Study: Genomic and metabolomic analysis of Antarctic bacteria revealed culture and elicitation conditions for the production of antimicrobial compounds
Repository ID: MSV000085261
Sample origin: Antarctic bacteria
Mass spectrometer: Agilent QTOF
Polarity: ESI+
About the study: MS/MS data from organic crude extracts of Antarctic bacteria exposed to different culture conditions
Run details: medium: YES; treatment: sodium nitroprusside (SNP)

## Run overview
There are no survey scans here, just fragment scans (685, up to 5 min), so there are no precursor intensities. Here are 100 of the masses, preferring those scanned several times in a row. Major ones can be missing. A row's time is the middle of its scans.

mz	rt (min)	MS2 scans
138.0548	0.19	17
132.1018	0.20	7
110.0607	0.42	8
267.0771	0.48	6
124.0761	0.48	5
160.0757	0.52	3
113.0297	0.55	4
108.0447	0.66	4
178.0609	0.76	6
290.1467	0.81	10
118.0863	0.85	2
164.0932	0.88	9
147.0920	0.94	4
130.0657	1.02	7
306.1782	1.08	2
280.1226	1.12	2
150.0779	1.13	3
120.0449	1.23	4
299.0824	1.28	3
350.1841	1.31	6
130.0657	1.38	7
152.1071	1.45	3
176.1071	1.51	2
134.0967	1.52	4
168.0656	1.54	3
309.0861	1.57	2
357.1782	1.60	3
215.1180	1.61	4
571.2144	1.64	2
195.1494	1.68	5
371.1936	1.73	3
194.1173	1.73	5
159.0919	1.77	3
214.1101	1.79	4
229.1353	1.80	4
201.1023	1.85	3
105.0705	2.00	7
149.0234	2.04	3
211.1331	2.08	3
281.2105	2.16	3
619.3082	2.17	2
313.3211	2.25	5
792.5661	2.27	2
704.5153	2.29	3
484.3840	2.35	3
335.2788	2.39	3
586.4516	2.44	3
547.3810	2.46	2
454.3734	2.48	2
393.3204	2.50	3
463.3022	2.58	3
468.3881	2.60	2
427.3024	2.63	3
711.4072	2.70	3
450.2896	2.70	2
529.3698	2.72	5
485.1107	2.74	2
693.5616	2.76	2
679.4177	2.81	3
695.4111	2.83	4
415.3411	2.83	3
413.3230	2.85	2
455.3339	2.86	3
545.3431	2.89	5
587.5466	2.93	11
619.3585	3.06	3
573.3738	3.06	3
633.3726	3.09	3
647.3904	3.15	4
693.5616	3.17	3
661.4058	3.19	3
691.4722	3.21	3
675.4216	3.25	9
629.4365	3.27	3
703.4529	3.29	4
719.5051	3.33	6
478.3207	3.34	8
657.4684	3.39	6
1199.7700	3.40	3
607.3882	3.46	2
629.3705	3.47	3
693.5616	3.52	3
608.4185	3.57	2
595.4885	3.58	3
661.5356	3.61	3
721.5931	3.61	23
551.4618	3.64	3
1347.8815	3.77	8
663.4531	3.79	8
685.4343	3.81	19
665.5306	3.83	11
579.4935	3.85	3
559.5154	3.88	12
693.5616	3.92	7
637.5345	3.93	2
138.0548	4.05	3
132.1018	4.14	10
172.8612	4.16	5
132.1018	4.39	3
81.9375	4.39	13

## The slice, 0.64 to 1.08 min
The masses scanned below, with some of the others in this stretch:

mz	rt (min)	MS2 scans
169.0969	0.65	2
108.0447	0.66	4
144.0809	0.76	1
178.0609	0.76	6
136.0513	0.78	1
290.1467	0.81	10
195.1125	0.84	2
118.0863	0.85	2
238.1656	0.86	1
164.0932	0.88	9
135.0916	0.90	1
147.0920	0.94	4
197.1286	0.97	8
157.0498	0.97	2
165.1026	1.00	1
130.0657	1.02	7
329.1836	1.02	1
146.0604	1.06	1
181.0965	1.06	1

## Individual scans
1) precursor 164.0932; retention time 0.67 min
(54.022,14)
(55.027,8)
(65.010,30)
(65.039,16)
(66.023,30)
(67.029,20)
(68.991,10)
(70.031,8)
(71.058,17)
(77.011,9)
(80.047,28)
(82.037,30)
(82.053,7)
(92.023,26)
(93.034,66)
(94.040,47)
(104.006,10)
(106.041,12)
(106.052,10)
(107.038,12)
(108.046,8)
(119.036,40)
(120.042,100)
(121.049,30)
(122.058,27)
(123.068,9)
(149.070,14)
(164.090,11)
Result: Likely formula C7H9N5 ([M+H]+, ion C7H10N5+).
Possible structures for C7H9N5 [M+H]+ (probability):
- 6-dimethylaminopurine, CN(C)c1ncnc2nc[nH]c12 0.49
- other 0.51
Peak assignments:
- 67.029 C3H3N2+ (loss of C4H7N3)
- 92.023 C4H2N3+ (loss of C3H8N2)
- 94.040 C4H4N3+ (loss of C3H6N2)
- 106.041 C5H4N3+ (loss of C2H6N2)
- 119.036 C5H3N4+ (loss of C2H7N)
- 121.049 C5H5N4+ (loss of C2H5N)

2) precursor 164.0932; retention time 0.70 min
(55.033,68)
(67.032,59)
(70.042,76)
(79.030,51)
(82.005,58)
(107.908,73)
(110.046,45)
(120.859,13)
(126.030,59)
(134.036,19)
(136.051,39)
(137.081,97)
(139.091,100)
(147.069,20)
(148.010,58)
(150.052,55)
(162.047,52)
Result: Composition C7H10N5+; not identified further. A better scan would help confirm this.

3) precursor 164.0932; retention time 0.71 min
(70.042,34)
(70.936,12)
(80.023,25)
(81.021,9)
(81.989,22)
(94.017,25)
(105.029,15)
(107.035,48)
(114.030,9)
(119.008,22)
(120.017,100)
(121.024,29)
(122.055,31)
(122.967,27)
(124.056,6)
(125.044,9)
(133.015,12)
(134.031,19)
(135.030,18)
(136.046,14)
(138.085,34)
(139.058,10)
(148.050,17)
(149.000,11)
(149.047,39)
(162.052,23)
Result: Composition C7H10N5+; not identified further. A better scan would help confirm this. Much of the strong signal is not assigned to this ion.

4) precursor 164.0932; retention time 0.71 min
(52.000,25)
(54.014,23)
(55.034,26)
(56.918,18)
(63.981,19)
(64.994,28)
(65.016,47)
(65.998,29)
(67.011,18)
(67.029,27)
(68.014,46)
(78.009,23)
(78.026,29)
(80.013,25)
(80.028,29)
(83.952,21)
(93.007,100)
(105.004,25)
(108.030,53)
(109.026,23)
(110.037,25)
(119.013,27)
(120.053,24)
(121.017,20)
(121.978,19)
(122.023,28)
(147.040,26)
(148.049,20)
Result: Ion formula probably C7H10N5+. A better scan would help confirm this. Much of the strong signal is not assigned to this ion.

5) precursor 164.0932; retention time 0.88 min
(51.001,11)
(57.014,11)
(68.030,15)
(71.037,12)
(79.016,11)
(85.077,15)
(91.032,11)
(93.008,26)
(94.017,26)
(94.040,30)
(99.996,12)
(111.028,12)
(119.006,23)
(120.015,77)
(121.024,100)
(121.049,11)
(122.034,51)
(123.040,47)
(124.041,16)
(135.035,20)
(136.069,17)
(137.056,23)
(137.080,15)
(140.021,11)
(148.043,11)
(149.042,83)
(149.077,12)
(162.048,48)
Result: Ion formula probably C7H10N5+. A better scan would help confirm this.

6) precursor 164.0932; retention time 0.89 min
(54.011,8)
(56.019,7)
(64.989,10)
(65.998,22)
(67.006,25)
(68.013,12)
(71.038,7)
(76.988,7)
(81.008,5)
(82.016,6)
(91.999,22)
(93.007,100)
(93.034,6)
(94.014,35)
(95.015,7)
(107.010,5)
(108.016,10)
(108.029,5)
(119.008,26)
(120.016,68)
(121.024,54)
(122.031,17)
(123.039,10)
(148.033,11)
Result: Composition C7H10N5+; not identified further. A better scan would help confirm this. Much of the strong signal is not assigned to this ion.

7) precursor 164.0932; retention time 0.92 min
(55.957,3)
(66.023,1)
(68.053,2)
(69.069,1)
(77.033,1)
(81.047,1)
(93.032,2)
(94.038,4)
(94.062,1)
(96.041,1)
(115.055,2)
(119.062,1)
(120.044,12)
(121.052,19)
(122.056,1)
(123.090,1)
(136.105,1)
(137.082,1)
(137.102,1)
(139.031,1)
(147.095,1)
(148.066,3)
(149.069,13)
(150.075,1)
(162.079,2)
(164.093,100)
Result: Tentatively 6-dimethylaminopurine, CN(C)c1ncnc2nc[nH]c12 (C7H9N5, [M+H]+). Class: Imidazopyrimidines.
Possible structures for C7H9N5 [M+H]+ (probability):
- 6-dimethylaminopurine, CN(C)c1ncnc2nc[nH]c12 0.58
- other 0.42
Peak assignments:
- 94.038 C4H4N3+ (loss of C3H6N2)
- 121.052 C5H5N4+ (loss of C2H5N)
- 137.082 C6H9N4+ (loss of HCN)
- 164.093 C7H10N5+ (precursor)

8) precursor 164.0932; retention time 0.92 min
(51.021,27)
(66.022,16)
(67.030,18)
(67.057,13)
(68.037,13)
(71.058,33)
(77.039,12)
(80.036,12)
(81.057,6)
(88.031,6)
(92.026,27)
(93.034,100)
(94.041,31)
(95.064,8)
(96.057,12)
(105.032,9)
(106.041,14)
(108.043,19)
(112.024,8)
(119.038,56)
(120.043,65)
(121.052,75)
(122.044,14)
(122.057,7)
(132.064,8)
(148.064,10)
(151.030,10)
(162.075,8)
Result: 6-dimethylaminopurine, CN(C)c1ncnc2nc[nH]c12; C7H9N5, [M+H]+. No standard was run.
Possible structures for C7H9N5 [M+H]+ (probability):
- 6-dimethylaminopurine, CN(C)c1ncnc2nc[nH]c12 0.91
- other 0.09
Peak assignments:
- 51.021 C4H3+
- 67.030 C3H3N2+ (loss of C4H7N3)
- 94.041 C4H4N3+ (loss of C3H6N2)
- 106.041 C5H4N3+ (loss of C2H6N2)
- 121.052 C5H5N4+ (loss of C2H5N)

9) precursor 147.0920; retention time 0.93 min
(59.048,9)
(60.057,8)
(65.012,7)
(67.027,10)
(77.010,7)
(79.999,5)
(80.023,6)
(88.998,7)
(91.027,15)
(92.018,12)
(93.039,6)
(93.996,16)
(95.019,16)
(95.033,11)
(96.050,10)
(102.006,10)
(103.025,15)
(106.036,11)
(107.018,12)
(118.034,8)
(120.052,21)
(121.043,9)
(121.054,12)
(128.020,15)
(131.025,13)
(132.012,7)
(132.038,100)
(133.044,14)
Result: Ion formula probably C9H11N2+. A better scan would help confirm this.

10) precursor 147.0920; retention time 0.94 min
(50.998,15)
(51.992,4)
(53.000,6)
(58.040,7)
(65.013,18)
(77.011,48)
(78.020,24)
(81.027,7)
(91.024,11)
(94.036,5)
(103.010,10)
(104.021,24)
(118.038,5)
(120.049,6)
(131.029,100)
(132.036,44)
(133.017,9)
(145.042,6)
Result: Composition C9H11N2+; not identified further. A better scan would help confirm this. Much of the strong signal is not assigned to this ion.

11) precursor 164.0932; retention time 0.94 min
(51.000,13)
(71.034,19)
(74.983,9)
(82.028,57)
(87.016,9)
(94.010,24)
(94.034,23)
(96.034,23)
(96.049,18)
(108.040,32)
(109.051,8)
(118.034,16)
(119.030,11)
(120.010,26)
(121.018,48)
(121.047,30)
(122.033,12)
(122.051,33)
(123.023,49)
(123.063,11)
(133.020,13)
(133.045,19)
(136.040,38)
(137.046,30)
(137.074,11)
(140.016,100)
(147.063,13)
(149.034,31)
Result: Composition C7H10N5+; not identified further. A better scan would help confirm this. Much of the strong signal is not assigned to this ion.

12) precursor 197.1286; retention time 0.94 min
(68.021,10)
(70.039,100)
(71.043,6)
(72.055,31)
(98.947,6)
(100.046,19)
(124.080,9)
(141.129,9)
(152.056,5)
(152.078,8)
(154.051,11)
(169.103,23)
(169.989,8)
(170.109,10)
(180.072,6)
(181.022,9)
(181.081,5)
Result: Composition C10H17N2O2+; not identified further. A better scan would help confirm this.

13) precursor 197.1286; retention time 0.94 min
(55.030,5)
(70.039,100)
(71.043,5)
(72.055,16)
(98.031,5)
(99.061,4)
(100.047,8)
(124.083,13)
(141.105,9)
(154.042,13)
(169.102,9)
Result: Composition C10H17N2O2+; not identified further. Much of the strong signal is not assigned to this ion.

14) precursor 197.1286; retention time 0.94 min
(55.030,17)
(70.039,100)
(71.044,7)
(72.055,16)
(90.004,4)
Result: Composition C10H17N2O2+; not identified further. A better scan would help confirm this.
Peak assignments:
- 55.030 C2H3N2+

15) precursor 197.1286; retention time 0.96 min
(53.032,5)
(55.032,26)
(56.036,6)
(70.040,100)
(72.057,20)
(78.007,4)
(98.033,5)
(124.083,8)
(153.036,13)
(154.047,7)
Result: Composition C10H17N2O2+; not identified further. A better scan would help confirm this.

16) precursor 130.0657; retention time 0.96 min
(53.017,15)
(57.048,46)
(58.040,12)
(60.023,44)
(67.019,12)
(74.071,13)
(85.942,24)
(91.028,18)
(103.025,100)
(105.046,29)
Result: Ion formula probably C9H8N+. A better scan would help confirm this.

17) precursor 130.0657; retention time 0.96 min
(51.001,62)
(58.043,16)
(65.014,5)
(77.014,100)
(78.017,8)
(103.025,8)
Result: Ion formula probably C9H8N+. A better scan would help confirm this. Much of the strong signal is not assigned to this ion.

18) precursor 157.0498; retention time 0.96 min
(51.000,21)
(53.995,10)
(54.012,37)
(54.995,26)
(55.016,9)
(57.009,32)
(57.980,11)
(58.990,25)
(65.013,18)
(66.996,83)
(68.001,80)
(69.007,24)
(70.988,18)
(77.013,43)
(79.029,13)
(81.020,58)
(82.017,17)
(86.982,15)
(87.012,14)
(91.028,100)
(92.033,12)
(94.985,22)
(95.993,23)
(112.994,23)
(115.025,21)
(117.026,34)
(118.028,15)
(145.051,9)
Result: Ion formula probably C7H9O4+. A better scan would help confirm this. Much of the strong signal is not assigned to this ion.

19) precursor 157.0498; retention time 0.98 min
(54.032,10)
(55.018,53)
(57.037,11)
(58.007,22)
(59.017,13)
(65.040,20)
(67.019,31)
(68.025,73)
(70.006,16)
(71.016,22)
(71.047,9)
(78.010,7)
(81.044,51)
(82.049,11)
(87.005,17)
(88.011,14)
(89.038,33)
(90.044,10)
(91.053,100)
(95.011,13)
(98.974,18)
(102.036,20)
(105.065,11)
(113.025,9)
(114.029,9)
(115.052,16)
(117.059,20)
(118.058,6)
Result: Composition C7H9O4+; not identified further. A better scan would help confirm this.

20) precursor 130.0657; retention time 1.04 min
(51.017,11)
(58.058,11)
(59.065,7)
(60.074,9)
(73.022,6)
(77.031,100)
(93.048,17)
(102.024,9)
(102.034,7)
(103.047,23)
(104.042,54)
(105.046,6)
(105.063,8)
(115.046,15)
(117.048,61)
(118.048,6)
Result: By mass alone: 102.034 C7H4N+.

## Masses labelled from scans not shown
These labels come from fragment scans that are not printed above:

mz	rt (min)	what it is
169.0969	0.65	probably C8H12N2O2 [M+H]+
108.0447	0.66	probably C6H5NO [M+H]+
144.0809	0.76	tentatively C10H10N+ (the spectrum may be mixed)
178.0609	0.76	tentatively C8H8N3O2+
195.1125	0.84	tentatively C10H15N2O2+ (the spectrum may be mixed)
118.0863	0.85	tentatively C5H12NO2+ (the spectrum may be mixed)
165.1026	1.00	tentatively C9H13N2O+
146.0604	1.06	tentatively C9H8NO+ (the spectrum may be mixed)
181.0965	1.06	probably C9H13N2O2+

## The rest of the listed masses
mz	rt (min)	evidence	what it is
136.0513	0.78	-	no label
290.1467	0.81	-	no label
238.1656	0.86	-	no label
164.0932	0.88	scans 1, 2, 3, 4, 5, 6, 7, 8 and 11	6-dimethylaminopurine, C7H9N5 [M+H]+
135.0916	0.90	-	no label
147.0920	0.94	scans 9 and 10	tentatively C9H11N2+
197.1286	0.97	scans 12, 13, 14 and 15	probably C10H17N2O2+
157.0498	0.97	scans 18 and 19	tentatively C7H9O4+ (the spectrum may be mixed)
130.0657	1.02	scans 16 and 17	tentatively C9H8N+
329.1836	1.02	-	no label